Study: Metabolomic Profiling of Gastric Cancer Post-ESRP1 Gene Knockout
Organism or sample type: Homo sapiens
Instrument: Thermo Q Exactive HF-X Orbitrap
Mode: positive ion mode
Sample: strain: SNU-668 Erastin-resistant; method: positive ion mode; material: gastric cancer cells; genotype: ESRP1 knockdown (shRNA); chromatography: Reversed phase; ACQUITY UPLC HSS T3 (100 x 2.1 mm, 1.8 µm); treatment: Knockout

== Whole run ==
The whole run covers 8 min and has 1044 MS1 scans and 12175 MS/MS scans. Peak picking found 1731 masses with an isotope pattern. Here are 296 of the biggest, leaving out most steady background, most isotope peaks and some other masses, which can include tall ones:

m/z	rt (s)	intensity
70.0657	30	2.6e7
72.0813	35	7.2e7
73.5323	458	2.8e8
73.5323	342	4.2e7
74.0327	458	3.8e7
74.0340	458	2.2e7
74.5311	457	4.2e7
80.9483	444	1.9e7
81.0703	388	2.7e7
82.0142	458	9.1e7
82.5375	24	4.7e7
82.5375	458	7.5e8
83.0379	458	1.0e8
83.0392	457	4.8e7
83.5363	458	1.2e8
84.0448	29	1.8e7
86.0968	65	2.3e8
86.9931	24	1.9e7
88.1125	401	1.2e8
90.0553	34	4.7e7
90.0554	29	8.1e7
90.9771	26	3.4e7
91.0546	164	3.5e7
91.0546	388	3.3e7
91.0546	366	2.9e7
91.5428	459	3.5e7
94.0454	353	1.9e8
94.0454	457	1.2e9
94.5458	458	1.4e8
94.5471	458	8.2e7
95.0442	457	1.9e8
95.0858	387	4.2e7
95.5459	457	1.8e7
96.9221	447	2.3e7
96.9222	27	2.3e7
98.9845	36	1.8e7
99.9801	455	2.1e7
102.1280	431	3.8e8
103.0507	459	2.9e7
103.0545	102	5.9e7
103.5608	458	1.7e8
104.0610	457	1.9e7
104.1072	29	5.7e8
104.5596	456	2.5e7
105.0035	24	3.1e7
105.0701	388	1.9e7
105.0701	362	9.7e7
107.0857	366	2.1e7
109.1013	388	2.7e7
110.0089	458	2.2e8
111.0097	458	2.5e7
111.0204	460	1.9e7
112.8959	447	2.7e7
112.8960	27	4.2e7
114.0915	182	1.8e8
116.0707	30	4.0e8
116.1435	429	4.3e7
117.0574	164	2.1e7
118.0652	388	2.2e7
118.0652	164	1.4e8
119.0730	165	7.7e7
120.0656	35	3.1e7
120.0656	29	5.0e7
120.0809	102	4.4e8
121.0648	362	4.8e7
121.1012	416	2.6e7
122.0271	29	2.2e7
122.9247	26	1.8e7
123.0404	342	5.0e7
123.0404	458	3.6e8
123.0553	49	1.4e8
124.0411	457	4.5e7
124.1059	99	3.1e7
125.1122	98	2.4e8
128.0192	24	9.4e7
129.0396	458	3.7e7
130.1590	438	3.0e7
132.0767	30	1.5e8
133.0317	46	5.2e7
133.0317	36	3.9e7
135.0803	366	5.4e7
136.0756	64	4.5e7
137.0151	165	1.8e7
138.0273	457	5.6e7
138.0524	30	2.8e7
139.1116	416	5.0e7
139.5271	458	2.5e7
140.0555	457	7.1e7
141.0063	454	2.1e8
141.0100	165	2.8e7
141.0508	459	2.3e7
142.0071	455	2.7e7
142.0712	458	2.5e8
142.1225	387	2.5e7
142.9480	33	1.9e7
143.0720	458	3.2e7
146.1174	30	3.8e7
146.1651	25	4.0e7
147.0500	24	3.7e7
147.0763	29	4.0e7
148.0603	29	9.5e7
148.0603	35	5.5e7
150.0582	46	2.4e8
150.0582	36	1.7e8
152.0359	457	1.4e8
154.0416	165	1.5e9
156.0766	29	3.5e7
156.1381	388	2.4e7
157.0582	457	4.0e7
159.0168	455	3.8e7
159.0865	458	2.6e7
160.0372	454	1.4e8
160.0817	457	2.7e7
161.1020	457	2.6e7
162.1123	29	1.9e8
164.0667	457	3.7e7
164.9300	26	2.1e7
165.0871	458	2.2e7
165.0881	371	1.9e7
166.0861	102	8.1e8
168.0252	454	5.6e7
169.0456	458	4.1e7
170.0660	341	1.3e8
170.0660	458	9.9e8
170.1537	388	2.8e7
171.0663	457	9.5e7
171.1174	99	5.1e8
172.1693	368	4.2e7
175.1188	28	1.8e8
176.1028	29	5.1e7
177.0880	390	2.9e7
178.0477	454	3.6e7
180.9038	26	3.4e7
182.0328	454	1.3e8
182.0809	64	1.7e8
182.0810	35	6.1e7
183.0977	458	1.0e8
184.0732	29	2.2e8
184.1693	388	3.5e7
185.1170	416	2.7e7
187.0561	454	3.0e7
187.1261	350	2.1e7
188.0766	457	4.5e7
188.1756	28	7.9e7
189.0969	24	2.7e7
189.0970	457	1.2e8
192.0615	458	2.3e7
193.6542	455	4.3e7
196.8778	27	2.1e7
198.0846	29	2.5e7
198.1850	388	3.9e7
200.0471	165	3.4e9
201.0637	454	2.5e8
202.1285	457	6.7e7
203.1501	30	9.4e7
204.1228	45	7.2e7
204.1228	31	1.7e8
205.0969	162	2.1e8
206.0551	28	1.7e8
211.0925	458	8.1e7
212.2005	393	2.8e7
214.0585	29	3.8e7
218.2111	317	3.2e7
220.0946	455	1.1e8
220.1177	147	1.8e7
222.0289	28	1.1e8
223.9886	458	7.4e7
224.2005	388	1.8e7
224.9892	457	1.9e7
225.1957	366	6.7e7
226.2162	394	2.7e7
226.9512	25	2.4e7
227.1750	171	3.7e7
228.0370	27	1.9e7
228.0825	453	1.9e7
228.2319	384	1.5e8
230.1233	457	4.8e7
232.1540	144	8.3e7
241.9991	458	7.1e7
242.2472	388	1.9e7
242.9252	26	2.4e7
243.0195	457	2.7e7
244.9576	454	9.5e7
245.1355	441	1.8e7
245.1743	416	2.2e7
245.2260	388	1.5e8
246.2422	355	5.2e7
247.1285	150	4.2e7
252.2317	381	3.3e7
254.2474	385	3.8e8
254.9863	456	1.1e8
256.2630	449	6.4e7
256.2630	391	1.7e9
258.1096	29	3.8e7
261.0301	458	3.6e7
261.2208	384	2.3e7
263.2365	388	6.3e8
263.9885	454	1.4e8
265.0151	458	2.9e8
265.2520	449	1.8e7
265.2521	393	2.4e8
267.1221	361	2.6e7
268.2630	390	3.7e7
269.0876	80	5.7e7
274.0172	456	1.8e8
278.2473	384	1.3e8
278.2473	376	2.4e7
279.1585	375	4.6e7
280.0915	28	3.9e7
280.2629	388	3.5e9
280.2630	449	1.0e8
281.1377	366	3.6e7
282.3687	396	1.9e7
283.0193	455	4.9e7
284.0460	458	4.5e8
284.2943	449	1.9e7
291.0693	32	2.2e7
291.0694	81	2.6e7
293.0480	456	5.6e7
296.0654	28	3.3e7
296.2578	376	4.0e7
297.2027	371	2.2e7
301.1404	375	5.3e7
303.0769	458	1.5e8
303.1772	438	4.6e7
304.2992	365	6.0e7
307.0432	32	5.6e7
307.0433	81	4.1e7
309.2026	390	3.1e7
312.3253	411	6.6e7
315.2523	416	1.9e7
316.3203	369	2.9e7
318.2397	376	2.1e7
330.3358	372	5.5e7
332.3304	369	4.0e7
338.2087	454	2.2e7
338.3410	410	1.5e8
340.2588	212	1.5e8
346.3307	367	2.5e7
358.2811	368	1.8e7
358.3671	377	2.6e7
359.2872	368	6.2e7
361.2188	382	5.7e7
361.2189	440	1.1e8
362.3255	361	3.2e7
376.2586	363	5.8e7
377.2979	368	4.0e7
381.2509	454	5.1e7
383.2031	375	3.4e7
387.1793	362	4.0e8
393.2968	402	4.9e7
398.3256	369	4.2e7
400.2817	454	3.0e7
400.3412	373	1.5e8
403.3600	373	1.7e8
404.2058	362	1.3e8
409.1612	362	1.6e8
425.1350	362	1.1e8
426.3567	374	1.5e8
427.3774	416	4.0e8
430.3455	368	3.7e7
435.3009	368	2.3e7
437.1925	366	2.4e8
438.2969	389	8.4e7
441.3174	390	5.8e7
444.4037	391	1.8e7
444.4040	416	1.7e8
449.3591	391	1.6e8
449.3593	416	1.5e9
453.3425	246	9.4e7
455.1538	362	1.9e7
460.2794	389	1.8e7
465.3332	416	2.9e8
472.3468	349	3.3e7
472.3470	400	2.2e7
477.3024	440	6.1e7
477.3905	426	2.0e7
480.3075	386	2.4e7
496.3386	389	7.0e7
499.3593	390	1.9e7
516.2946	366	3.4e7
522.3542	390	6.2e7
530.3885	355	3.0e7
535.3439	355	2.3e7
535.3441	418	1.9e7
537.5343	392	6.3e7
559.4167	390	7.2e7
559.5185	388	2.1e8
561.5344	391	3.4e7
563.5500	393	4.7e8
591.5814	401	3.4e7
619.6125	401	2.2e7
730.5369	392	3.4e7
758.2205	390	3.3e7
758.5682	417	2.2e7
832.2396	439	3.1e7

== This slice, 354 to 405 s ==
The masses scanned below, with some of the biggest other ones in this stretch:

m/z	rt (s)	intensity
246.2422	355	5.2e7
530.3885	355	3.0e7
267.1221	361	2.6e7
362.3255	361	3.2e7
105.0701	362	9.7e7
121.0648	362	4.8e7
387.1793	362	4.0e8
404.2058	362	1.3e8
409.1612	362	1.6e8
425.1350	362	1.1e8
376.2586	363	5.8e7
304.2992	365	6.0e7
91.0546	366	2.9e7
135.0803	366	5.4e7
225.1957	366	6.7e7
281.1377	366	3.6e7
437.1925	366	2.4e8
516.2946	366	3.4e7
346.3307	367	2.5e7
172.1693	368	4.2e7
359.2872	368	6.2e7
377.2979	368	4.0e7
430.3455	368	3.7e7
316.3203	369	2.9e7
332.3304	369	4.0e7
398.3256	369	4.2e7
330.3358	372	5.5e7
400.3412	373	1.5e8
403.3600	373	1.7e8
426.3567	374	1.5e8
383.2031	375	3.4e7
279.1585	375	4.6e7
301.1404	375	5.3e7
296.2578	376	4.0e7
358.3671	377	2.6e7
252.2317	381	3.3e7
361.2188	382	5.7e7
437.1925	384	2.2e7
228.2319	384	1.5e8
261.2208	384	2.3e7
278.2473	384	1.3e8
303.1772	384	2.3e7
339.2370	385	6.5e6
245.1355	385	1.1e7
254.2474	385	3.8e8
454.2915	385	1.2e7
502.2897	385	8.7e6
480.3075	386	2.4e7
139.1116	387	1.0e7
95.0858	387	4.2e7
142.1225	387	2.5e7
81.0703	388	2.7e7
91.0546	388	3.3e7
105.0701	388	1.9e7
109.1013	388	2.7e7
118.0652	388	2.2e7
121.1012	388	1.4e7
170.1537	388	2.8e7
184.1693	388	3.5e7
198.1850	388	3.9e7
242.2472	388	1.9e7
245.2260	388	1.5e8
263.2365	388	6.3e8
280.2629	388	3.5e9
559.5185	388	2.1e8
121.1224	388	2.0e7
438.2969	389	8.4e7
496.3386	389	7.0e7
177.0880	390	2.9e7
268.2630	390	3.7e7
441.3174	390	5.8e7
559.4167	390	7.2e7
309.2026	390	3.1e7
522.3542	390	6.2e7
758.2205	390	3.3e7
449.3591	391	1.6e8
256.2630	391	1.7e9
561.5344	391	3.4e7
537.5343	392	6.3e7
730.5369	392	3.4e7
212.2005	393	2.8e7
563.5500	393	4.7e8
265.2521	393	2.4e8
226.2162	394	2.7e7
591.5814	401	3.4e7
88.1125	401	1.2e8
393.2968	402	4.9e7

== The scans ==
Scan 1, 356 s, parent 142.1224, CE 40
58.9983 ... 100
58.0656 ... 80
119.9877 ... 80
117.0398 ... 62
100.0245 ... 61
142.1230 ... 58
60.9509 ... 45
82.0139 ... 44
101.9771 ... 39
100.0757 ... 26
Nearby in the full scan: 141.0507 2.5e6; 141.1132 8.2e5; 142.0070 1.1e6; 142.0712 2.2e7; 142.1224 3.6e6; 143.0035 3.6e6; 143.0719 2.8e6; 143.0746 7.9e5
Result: Composition C8H16NO+; not identified further. This scan alone may not settle the call. Much of the strong signal is not assigned to this ion. The spectrum may be mixed.

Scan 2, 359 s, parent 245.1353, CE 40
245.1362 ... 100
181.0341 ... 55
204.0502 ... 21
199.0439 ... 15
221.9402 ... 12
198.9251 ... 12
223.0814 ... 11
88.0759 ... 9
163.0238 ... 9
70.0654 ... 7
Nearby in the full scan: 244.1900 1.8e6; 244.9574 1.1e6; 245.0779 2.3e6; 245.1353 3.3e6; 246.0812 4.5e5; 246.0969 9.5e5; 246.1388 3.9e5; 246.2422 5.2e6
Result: Formula: undetermined. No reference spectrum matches. The spectrum may be mixed.

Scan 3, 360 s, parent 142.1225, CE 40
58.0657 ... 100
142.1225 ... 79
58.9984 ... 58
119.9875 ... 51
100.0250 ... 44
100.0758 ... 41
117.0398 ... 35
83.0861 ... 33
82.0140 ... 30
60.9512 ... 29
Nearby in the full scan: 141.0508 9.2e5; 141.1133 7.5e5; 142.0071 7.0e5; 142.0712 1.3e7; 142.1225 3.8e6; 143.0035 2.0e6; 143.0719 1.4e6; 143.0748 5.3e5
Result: Composition C8H16NO+; not identified further. This scan alone may not settle the call. Much of the strong signal is not assigned to this ion. The spectrum may be mixed.

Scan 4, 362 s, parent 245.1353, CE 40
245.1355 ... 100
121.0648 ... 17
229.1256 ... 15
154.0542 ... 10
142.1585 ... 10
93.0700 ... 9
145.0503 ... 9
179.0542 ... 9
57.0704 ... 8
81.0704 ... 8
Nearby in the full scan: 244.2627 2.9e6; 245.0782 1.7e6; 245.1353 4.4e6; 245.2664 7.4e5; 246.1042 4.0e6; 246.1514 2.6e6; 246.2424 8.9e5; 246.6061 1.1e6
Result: Low-mass fragments fit 93.0700 C7H9+, 81.0704 C6H9+, 57.0704 C4H9+. Formula: undetermined. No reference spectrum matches.

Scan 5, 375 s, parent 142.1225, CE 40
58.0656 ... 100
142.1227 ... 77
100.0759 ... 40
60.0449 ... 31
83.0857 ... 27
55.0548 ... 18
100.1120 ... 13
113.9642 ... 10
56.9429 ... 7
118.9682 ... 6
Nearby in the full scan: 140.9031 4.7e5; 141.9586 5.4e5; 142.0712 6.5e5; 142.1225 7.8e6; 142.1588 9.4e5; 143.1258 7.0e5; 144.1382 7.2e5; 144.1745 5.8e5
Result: Composition C8H16NO+; not identified further.
Peaks:
142.1227 precursor
100.1120 C6H14N+ (C2H2O lost)
100.0759 C5H10NO+ (C3H6 lost)
83.0857 C6H11+ (C2H5NO lost)
60.0449 C2H6NO+ (C6H10 lost)
58.0656 C3H8N+ (C5H8O lost)
55.0548 C4H7+ (C4H9NO lost)

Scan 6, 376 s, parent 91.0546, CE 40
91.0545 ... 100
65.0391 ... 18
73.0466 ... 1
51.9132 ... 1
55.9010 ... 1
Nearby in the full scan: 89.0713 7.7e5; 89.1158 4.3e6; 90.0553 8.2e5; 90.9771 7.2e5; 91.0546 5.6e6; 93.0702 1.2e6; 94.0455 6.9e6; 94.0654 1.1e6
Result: Composition C7H7+; not identified further.
Peaks:
91.0545 precursor
65.0391 C5H5+ (C2H2 lost)

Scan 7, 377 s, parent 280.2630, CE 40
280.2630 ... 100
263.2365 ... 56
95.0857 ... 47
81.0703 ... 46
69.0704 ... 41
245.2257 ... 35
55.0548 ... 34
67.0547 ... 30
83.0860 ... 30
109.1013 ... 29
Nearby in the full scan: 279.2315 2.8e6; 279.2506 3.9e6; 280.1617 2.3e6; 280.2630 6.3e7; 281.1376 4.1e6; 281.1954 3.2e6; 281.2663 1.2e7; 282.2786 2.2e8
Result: A weak lead: FA 18:2 amide, C18H33NO, [M+H]+.
Peaks:
280.2630 precursor
263.2365 C18H31O+ (NH3 lost)
245.2257 C18H29+ (H2O + NH3 lost)
109.1013 C8H13+
95.0857 C7H11+
83.0860 C6H11+
81.0703 C6H9+
69.0704 C5H9+
67.0547 C5H7+
55.0548 C4H7+

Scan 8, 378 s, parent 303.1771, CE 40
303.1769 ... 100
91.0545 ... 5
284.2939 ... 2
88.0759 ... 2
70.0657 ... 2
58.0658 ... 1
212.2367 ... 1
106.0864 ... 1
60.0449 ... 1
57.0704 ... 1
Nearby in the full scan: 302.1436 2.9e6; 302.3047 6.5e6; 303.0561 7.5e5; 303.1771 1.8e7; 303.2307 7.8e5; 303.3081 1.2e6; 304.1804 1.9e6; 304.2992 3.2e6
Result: Low-mass fragments fit 106.0864 C4H12NO2+, 91.0545 C7H7+, 88.0759 C4H10NO+, 70.0657 C4H8N+, 60.0449 C2H6NO+, 58.0658 C3H8N+, 57.0704 C4H9+. Commonly read as 91.0545 (benzyl or tropylium), 70.0657 (proline immonium), though other structures fit. Formula: undetermined. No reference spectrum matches.

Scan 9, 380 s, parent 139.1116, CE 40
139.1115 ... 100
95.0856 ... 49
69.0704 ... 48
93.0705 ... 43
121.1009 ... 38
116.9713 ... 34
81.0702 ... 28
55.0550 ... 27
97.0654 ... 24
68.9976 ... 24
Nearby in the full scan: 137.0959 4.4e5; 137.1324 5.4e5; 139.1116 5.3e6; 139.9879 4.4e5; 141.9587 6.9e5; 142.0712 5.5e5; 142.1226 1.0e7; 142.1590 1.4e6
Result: Composition C9H15O+; not identified further. Possibly formed in the source.
Peaks:
139.1115 precursor
121.1009 C9H13+ (H2O lost)
97.0654 C6H9O+ (C3H6 lost)
95.0856 C7H11+ (C2H4O lost)
93.0705 C7H9+ (C2H6O lost)
81.0702 C6H9+ (C3H6O lost)
69.0704 C5H9+ (C4H6O lost)
55.0550 C4H7+ (C5H8O lost)

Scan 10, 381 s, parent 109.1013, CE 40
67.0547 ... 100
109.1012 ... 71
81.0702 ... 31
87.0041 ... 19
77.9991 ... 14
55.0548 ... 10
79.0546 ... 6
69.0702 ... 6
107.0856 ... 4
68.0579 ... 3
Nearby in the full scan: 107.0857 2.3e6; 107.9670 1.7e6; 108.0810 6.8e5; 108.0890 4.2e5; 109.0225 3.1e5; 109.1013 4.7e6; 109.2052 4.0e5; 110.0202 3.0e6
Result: Appears at about the same time as scan 7, which has this ion among its fragments, so it may be a piece formed before the scan. From this scan alone: Composition C8H13+; not identified further.
Peaks:
109.1012 precursor
81.0702 C6H9+ (C2H4 lost)
79.0546 C6H7+ (C2H6 lost)
69.0702 C5H9+ (C3H4 lost)
67.0547 C5H7+ (C3H6 lost)
55.0548 C4H7+ (C4H6 lost)

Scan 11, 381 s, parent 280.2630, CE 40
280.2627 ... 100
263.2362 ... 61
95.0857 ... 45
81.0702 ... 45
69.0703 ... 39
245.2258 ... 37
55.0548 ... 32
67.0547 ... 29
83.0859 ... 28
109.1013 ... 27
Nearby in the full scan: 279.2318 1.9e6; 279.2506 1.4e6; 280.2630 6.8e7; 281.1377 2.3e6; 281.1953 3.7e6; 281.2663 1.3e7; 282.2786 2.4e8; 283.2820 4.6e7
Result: Composition C18H34NO+; not identified further.
Peaks:
280.2627 precursor
263.2362 C18H31O+ (NH3 lost)
245.2258 C18H29+ (H2O + NH3 lost)
109.1013 C8H13+
95.0857 C7H11+
83.0859 C6H11+
81.0702 C6H9+
69.0703 C5H9+
67.0547 C5H7+
55.0548 C4H7+

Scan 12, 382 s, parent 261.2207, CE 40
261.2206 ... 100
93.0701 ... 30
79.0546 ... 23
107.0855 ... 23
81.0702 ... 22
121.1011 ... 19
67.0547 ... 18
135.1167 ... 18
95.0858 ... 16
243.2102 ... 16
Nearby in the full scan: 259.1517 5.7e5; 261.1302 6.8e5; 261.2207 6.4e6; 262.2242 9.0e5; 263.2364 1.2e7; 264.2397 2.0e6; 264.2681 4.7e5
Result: Composition C18H29O+; not identified further.
Peaks:
261.2206 precursor
243.2102 C18H27+ (H2O lost)
135.1167 C10H15+
121.1011 C9H13+
107.0855 C8H11+
95.0858 C7H11+
93.0701 C7H9+
81.0702 C6H9+
79.0546 C6H7+
67.0547 C5H7+

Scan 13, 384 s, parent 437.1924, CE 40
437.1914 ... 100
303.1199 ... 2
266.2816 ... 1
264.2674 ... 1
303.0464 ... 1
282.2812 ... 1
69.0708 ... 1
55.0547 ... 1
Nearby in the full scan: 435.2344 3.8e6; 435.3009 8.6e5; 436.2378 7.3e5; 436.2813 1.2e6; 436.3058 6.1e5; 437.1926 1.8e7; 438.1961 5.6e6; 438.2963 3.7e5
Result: Ion formula probably C24H30NaO6+. This scan alone may not settle the call.

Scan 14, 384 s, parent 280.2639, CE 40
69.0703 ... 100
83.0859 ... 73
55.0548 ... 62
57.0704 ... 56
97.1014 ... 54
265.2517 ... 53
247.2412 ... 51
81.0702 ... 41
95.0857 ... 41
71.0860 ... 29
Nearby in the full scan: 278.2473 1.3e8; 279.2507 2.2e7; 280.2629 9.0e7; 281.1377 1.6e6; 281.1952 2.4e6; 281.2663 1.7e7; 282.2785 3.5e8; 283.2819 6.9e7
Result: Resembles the [M+H]+ spectrum of FA 18:1 amide (m/z 282.2791); the precursor differs by -H2. Ion C18H34NO+, neutral C18H33NO. Reads as two fewer hydrogens (one more ring or double bond). The scaffold is a hypothesis.
Peaks:
97.1014 C7H13+
95.0857 C7H11+
83.0859 C6H11+
81.0702 C6H9+
71.0860 C5H11+
69.0703 C5H9+
57.0704 C4H9+
55.0548 C4H7+

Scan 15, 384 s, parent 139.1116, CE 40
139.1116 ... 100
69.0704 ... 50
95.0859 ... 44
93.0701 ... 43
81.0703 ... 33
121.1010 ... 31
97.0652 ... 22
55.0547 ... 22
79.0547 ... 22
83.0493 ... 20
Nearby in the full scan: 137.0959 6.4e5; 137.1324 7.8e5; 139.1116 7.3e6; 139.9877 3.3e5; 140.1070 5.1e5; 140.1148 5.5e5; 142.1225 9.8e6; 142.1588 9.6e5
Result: Composition C9H15O+; not identified further. Possibly formed in the source.
Peaks:
139.1116 precursor
121.1010 C9H13+ (H2O lost)
97.0652 C6H9O+ (C3H6 lost)
95.0859 C7H11+ (C2H4O lost)
93.0701 C7H9+ (C2H6O lost)
83.0493 C5H7O+ (C4H8 lost)
81.0703 C6H9+ (C3H6O lost)
79.0547 C6H7+ (C3H8O lost)
69.0704 C5H9+ (C4H6O lost)
55.0547 C4H7+ (C5H8O lost)

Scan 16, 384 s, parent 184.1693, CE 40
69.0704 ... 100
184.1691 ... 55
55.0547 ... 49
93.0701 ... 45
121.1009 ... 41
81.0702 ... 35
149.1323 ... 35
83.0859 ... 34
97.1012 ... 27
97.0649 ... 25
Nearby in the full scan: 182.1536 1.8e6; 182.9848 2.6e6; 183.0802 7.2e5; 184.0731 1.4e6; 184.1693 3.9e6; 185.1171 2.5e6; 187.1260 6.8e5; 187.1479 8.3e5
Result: Composition C11H22NO+; not identified further.
Peaks:
184.1691 precursor
149.1323 C11H17+ (H2O + NH3 lost)
121.1009 C9H13+
97.1012 C7H13+ (C4H9NO lost)
97.0649 C6H9O+ (C5H13N lost)
93.0701 C7H9+
83.0859 C6H11+
81.0702 C6H9+
69.0704 C5H9+
55.0547 C4H7+

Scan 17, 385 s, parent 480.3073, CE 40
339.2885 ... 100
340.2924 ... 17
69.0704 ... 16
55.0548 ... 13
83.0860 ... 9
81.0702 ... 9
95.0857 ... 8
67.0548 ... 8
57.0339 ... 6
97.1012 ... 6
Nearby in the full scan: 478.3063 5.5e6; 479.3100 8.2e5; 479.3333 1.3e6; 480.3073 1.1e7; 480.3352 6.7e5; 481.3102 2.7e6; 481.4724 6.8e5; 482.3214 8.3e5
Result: [M+H]+ of LPE 18:1, C23H46NO7P (rule-based lipid annotation).
Peaks:
339.2885 C21H39O3+
97.1012 C7H13+
95.0857 C7H11+
83.0860 C6H11+
81.0702 C6H9+
69.0704 C5H9+
67.0548 C5H7+
57.0339 C3H5O+
55.0548 C4H7+

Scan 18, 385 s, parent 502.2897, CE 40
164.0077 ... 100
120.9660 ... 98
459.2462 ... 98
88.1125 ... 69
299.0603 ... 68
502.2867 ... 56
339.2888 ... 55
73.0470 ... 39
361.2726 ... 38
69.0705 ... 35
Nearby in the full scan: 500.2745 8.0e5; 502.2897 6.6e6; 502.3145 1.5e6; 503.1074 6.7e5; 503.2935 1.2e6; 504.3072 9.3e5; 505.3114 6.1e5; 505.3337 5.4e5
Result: Elutes with scan 17, and together they fit one molecule, C23H46NO7P, as [M+H]+ there and [M+Na]+ here. From this scan alone: LPE 20:4, C25H44NO7P, [M+H]+; lysophosphatidylethanolamine by its class-specific fragments.
Peaks:
361.2726 C23H37O3+
339.2888 C21H39O3+
88.1125 C5H14N+
69.0705 C5H9+

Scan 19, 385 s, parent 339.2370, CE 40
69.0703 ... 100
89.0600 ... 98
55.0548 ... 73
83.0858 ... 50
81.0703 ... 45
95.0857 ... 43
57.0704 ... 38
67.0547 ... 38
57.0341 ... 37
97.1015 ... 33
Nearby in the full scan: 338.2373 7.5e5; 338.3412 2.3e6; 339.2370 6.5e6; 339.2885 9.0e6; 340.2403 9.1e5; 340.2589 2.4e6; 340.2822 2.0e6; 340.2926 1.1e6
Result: Likely formula C16H34O7 ([M+H]+, ion C16H35O7+). Likely class: Organooxygen compounds. This scan alone may not settle the call. The spectrum may be mixed.
Peaks:
97.1015 C7H13+
95.0857 C7H11+
89.0600 C4H9O2+
83.0858 C6H11+
81.0703 C6H9+
69.0703 C5H9+
67.0547 C5H7+
57.0704 C4H9+
57.0341 C3H5O+
55.0548 C4H7+
Candidates for C16H34O7 [M+H]+, with the chance of each:
0.08 CC(O)COC(C)COC(C)COC(C)COCCOCCO
0.03 CC(CO)OCC(C)OCC(C)OCC(C)OCCOCCO (in silico)
0.89 not listed

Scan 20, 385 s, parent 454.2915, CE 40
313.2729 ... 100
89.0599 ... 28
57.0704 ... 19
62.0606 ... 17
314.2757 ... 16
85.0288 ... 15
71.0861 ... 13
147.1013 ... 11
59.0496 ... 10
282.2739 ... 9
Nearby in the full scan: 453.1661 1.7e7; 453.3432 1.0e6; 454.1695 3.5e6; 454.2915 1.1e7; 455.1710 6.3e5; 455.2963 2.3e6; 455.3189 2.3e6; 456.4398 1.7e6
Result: [M+H]+ of LPE 16:0, C21H44NO7P (rule-based lipid annotation).
Peaks:
313.2729 C19H37O3+
147.1013 C7H15O3+
89.0599 C4H9O2+
85.0288 C4H5O2+
71.0861 C5H11+
62.0606 C2H8NO+
59.0496 C3H7O+
57.0704 C4H9+

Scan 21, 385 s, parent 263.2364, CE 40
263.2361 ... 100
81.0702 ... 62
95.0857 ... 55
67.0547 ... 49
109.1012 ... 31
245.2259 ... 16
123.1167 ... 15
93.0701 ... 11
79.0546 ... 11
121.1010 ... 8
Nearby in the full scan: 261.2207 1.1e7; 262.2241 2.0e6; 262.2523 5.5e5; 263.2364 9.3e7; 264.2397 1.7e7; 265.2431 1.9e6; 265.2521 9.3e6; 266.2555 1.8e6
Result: Elutes with scan 7, which has this ion among its fragments, so it may be a piece broken off in the ion source. Going by this scan only: Composition C18H31O+; not identified further.
Peaks:
263.2361 precursor
245.2259 C18H29+ (H2O lost)
123.1167 C9H15+
121.1010 C9H13+
109.1012 C8H13+
95.0857 C7H11+
93.0701 C7H9+
81.0702 C6H9+
79.0546 C6H7+
67.0547 C5H7+

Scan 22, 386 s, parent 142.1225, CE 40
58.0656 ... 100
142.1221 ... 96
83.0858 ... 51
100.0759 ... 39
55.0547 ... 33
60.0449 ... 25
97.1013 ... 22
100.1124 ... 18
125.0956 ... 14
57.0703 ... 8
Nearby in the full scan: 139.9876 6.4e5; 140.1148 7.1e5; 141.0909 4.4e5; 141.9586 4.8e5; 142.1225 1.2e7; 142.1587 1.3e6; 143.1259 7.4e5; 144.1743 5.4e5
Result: Composition C8H16NO+; not identified further.
Peaks:
142.1221 precursor
125.0956 C8H13O+ (NH3 lost)
100.1124 C6H14N+ (C2H2O lost)
100.0759 C5H10NO+ (C3H6 lost)
97.1013 C7H13+ (CH3NO lost)
83.0858 C6H11+ (C2H5NO lost)
60.0449 C2H6NO+ (C6H10 lost)
58.0656 C3H8N+ (C5H8O lost)
57.0703 C4H9+ (C4H7NO lost)
55.0547 C4H7+ (C4H9NO lost)

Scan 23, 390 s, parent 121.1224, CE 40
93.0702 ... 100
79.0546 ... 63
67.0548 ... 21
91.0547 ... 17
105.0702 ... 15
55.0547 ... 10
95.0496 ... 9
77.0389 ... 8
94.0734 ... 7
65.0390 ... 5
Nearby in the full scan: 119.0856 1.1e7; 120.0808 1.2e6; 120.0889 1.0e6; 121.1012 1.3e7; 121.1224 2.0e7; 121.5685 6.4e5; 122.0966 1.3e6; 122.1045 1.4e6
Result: Formula: undetermined. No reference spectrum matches.

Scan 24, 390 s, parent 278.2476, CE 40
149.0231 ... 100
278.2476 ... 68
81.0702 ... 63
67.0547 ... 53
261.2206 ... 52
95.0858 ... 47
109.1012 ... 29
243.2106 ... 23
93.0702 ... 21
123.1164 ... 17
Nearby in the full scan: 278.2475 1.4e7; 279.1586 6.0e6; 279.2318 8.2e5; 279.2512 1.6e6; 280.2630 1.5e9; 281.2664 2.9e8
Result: Ion formula probably C18H32NO+.
Peaks:
278.2476 precursor
261.2206 C18H29O+ (NH3 lost)
243.2106 C18H27+ (H2O + NH3 lost)
123.1164 C9H15+
109.1012 C8H13+
95.0858 C7H11+
93.0702 C7H9+
81.0702 C6H9+
67.0547 C5H7+

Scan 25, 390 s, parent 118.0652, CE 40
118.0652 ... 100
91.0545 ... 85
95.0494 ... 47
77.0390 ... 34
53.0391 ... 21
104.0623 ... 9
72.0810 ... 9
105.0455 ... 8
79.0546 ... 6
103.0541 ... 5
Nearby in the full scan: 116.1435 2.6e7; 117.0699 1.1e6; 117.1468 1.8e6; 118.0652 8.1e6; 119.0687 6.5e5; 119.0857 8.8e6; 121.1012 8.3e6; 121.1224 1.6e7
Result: Ion formula probably C8H8N+.
Peaks:
118.0652 precursor
91.0545 C7H7+ (HCN lost)
79.0546 C6H7+ (C2HN lost)
77.0390 C6H5+ (C2H3N lost)
53.0391 C4H5+ (C4H3N lost)

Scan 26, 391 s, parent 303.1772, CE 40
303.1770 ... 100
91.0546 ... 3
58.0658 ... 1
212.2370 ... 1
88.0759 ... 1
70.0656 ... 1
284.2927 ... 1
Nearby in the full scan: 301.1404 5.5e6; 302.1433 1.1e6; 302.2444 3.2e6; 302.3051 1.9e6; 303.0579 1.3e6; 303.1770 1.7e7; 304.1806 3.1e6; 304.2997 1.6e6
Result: Low-mass fragments fit 91.0546 C7H7+, 88.0759 C4H10NO+, 70.0656 C4H8N+, 58.0658 C3H8N+. Commonly read as 91.0546 (benzyl or tropylium), 70.0656 (proline immonium), though other structures fit. Formula: undetermined. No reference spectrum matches.

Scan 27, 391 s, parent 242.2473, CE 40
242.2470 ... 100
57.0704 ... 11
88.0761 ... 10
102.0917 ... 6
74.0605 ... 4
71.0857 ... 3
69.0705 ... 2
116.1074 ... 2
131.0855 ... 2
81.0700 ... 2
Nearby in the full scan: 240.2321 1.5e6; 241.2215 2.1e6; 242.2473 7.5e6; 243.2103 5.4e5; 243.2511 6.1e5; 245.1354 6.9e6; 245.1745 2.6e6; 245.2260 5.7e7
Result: [M+H]+ of C15H31NO; a weak lead is Pentadecanamide, CCCCCCCCCCCCCCC(N)=O or something close to it.
Peaks:
242.2470 precursor
116.1074 C6H14NO+
102.0917 C5H12NO+
88.0761 C4H10NO+
81.0700 C6H9+
74.0605 C3H8NO+
71.0857 C5H11+
69.0705 C5H9+
57.0704 C4H9+
Candidates for C15H31NO [M+H]+, with the chance of each:
0.29 Pentadecanamide, CCCCCCCCCCCCCCC(N)=O
0.71 not listed

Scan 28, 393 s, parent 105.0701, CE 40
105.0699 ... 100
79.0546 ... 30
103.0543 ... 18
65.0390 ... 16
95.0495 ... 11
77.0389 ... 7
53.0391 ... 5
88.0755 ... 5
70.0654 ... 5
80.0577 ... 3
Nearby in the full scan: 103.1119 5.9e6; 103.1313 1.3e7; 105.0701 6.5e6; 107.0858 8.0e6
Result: Precursor loses C2H4 to 77.0389. Low-mass fragments fit 103.0543 C8H7+, 79.0546 C6H7+, 77.0389 C6H5+, 65.0390 C5H5+, 53.0391 C4H5+. Formula: undetermined. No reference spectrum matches.

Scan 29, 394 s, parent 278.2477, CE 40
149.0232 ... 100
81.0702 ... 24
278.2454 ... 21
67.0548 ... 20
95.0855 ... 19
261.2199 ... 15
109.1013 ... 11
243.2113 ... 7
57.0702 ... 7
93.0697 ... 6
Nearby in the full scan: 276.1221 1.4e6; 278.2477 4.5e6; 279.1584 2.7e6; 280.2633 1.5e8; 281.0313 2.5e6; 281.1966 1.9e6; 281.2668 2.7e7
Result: Ion formula probably C18H32NO+.

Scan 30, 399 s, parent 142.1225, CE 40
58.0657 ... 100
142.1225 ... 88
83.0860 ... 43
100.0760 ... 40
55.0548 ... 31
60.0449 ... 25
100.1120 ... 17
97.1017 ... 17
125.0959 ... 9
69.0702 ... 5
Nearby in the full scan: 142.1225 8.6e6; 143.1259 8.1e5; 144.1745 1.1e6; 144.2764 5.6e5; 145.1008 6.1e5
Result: Composition C8H16NO+; not identified further.
Peaks:
142.1225 precursor
125.0959 C8H13O+ (NH3 lost)
100.1120 C6H14N+ (C2H2O lost)
100.0760 C5H10NO+ (C3H6 lost)
97.1017 C7H13+ (CH3NO lost)
83.0860 C6H11+ (C2H5NO lost)
69.0702 C5H9+ (C3H7NO lost)
60.0449 C2H6NO+ (C6H10 lost)
58.0657 C3H8N+ (C5H8O lost)
55.0548 C4H7+ (C4H9NO lost)

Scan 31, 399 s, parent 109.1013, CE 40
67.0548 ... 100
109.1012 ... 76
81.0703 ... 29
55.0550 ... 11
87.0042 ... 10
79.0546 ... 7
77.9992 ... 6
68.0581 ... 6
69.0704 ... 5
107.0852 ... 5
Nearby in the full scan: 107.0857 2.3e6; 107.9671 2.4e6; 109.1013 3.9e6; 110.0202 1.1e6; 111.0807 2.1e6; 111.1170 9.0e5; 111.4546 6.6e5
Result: This mass peaks at the same time as that of scan 7, which has this ion among its fragments, so it may be a piece formed before the scan. From this scan alone: Composition C8H13+; not identified further. Possibly formed in the source.
Peaks:
109.1012 precursor
81.0703 C6H9+ (C2H4 lost)
79.0546 C6H7+ (C2H6 lost)
69.0704 C5H9+ (C3H4 lost)
67.0548 C5H7+ (C3H6 lost)
55.0550 C4H7+ (C4H6 lost)

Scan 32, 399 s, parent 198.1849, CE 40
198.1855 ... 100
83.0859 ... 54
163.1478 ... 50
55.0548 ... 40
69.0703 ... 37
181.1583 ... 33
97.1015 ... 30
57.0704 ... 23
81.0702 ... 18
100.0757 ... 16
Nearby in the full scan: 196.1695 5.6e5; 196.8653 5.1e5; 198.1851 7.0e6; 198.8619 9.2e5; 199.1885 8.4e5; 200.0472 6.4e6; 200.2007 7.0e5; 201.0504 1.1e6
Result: Composition C12H24NO+; not identified further.
Peaks:
198.1855 precursor
181.1583 C12H21O+ (NH3 lost)
163.1478 C12H19+ (H2O + NH3 lost)
100.0757 C5H10NO+ (C7H14 lost)
97.1015 C7H13+
83.0859 C6H11+
81.0702 C6H9+
69.0703 C5H9+
57.0704 C4H9+
55.0548 C4H7+
Candidates for C12H25NO2 [M+H-H2O]+, with the chance of each:
0.07 3-hydroxydodecanamide, CCCCCCCCCC(O)CC(N)=O
0.03 CCCCCCC(O)CCCCC(N)=O (in silico)
0.90 not listed

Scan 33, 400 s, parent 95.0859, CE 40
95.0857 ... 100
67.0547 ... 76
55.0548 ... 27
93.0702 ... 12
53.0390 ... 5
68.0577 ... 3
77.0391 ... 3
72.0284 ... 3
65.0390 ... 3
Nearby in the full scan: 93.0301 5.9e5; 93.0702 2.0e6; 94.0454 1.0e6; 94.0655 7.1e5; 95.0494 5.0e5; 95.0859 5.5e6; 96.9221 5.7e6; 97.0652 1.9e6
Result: This mass peaks at the same time as that of scan 7, whose fragments include this mass, so it may be a piece formed before the scan. Going by this scan only: Composition C7H11+; not identified further.
Peaks:
95.0857 precursor
67.0547 C5H7+ (C2H4 lost)
55.0548 C4H7+ (C3H4 lost)
53.0390 C4H5+ (C3H6 lost)
Candidates for C7H12O [M+H-H2O]+, with the chance of each:
0.13 2E,4Z-Heptadien-1-ol, CCC=CC=CCO
0.87 not listed

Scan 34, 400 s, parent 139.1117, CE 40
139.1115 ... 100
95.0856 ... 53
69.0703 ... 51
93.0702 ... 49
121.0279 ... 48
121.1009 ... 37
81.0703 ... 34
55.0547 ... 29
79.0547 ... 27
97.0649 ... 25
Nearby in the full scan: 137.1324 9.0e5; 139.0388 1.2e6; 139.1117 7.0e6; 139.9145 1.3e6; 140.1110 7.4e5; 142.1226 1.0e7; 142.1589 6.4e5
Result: Composition C9H15O+; not identified further. Possibly formed in the source.
Peaks:
139.1115 precursor
121.1009 C9H13+ (H2O lost)
97.0649 C6H9O+ (C3H6 lost)
95.0856 C7H11+ (C2H4O lost)
93.0702 C7H9+ (C2H6O lost)
81.0703 C6H9+ (C3H6O lost)
79.0547 C6H7+ (C3H8O lost)
69.0703 C5H9+ (C4H6O lost)
55.0547 C4H7+ (C5H8O lost)

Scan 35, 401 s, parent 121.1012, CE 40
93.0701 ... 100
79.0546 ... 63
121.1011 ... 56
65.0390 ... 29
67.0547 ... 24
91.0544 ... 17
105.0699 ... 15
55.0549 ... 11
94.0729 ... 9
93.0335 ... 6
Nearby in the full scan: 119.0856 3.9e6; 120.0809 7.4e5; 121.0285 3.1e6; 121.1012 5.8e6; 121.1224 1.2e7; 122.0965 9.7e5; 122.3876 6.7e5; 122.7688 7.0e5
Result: This mass peaks at the same time as that of scan 9, and together they fit one molecule, C9H14O, as [M+H]+ there and [M+H-H2O]+ here. So this ion is probably C9H13+.
Peaks:
121.1011 precursor
105.0699 C8H9+ (CH4 lost)
93.0701 C7H9+ (C2H4 lost)
91.0544 C7H7+ (C2H6 lost)
79.0546 C6H7+ (C3H6 lost)
67.0547 C5H7+ (C4H6 lost)
65.0390 C5H5+ (C4H8 lost)
55.0549 C4H7+ (C5H6 lost)
Candidates for C9H14O [M+H-H2O]+, with the chance of each:
0.06 cyclonona-2,6-dien-1-ol, OC1C=CCCC=CCC1
0.03 nona-3,5,7-trien-2-ol, CC=CC=CC=CC(C)O
0.91 not listed

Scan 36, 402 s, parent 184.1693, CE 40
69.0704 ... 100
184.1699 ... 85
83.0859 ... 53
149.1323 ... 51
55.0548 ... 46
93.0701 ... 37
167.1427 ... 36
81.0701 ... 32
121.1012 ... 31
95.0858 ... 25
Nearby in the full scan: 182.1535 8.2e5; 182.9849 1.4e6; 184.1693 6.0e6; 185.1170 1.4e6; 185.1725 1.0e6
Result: Composition C11H22NO+; not identified further.
Peaks:
184.1699 precursor
167.1427 C11H19O+ (NH3 lost)
149.1323 C11H17+ (H2O + NH3 lost)
121.1012 C9H13+
95.0858 C7H11+ (C4H11NO lost)
93.0701 C7H9+
83.0859 C6H11+
81.0701 C6H9+
69.0704 C5H9+
55.0548 C4H7+
Candidates for C11H23NO2 [M+H-H2O]+, with the chance of each:
0.23 3-hydroxyundecanamide, CCCCCCCCC(O)CC(N)=O
0.77 not listed

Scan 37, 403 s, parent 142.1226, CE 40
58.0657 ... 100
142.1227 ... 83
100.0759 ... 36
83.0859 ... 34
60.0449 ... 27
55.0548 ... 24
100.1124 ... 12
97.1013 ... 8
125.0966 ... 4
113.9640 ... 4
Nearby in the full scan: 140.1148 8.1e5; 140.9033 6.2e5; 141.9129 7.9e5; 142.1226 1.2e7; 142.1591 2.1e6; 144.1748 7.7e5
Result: Composition C8H16NO+; not identified further.
Peaks:
142.1227 precursor
125.0966 C8H13O+ (NH3 lost)
100.1124 C6H14N+ (C2H2O lost)
100.0759 C5H10NO+ (C3H6 lost)
97.1013 C7H13+ (CH3NO lost)
83.0859 C6H11+ (C2H5NO lost)
60.0449 C2H6NO+ (C6H10 lost)
58.0657 C3H8N+ (C5H8O lost)
55.0548 C4H7+ (C4H9NO lost)

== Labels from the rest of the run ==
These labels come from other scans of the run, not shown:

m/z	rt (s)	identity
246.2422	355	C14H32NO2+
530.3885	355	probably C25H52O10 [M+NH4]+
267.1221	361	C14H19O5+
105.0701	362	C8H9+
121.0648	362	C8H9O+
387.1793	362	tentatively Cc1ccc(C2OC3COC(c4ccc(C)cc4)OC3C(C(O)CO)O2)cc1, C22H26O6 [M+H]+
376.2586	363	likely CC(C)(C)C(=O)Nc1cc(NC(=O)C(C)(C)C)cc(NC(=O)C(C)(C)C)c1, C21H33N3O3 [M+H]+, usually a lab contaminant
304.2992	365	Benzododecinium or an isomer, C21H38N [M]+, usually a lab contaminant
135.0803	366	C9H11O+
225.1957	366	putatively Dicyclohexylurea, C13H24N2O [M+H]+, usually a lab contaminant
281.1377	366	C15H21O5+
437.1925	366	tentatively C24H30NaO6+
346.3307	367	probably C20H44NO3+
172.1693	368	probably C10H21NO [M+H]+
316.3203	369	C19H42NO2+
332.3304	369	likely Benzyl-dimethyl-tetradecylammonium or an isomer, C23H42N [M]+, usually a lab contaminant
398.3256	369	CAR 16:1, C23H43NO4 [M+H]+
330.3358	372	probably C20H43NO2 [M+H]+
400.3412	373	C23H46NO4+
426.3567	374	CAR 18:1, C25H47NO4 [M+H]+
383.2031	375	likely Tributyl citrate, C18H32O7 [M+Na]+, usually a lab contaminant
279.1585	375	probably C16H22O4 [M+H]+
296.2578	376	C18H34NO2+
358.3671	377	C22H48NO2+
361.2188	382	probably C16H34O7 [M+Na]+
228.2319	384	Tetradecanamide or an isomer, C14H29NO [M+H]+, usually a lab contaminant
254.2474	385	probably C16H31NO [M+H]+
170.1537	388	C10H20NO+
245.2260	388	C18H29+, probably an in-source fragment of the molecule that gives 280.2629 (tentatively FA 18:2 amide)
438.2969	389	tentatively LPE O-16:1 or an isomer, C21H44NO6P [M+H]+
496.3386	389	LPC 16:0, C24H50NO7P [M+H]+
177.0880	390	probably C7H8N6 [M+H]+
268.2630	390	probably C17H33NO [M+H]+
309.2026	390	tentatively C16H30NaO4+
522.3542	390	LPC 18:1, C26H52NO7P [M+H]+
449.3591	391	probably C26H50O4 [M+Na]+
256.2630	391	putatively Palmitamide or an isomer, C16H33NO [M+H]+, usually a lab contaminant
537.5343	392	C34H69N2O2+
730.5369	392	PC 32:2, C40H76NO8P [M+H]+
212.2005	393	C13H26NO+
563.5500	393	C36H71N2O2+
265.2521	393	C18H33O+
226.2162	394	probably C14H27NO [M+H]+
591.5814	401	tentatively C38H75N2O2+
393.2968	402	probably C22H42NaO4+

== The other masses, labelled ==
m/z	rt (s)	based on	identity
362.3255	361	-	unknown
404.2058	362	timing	probably [M+NH4]+ of the molecule that gives 387.1793 (C22H26O6)
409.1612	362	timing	probably [M+Na]+ of the molecule that gives 387.1793 (C22H26O6)
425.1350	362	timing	probably [M+K]+ of the molecule that gives 387.1793 (C22H26O6)
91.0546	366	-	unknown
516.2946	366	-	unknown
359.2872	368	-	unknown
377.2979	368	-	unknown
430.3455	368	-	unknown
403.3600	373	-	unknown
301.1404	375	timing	probably [M+Na]+ of the molecule that gives 279.1585 (C16H22O4)
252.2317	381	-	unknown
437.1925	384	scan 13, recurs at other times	tentatively C24H30NaO6+ (perhaps background, or a peak's tail)
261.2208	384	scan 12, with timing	C18H29O+, probably an in-source fragment of the molecule that gives 278.2473 (tentatively C18H32NO+)
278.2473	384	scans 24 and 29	tentatively C18H32NO+
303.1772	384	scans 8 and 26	unknown
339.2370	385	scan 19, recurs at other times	probably C16H34O7 [M+H]+ (the spectrum may be mixed) (perhaps background, or a peak's tail)
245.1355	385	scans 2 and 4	unknown
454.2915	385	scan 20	LPE 16:0, C21H44NO7P [M+H]+
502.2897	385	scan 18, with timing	LPE 20:4, C25H44NO7P [M+H]+, though it may just be [M+Na]+ of the molecule that gives 480.3075 (LPE 18:1)
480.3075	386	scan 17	LPE 18:1, C23H46NO7P [M+H]+
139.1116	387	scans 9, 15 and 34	C9H15O+
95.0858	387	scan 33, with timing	C7H11+, probably an in-source fragment of the molecule that gives 280.2629 (tentatively FA 18:2 amide)
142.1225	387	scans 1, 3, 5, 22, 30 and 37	probably C8H16NO+ (the spectrum may be mixed)
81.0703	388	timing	probably an in-source fragment of the molecule that gives 280.2629 (tentatively FA 18:2 amide)
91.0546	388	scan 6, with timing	C7H7+, probably an in-source fragment of the molecule that gives 118.0652 (tentatively C8H8N+)
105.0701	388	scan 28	unknown
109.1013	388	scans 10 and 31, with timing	C8H13+, probably an in-source fragment of the molecule that gives 280.2629 (tentatively FA 18:2 amide)
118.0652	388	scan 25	tentatively C8H8N+
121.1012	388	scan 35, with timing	C9H13+, probably an in-source fragment of the molecule that gives 139.1116 (C9H15O+)
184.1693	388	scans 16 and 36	C11H22NO+
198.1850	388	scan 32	C12H24NO+
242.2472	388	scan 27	tentatively Pentadecanamide or an isomer, C15H31NO [M+H]+
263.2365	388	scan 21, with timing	C18H31O+, probably an in-source fragment of the molecule that gives 280.2629 (tentatively FA 18:2 amide)
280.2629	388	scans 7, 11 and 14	tentatively FA 18:2 amide, C18H33NO [M+H]+
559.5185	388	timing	probably [2M+H]+ of the molecule that gives 280.2629 (tentatively FA 18:2 amide)
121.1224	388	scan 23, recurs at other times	unknown (perhaps background, or a peak's tail)
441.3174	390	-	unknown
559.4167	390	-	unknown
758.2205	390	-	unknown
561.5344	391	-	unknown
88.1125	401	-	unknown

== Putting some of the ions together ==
- At 362 s, 4 masses probably come from one molecule, tentatively Cc1ccc(C2OC3COC(c4ccc(C)cc4)OC3C(C(O)CO)O2)cc1 (C22H26O6): 387.1793 [M+H]+, 409.1612 [M+Na]+, 404.2058 [M+NH4]+ and 425.1350 [M+K]+.
- At 375 s, 2 masses probably come from one molecule, C16H22O4: 279.1585 [M+H]+ and 301.1404 [M+Na]+.
- At 388 s, 7 masses probably come from one molecule, tentatively FA 18:2 amide (C18H33NO): 280.2629 [M+H]+, 559.5185 [2M+H]+, 81.0703 fragment, 95.0858 fragment, 109.1013 fragment, 245.2260 fragment and 263.2365 fragment.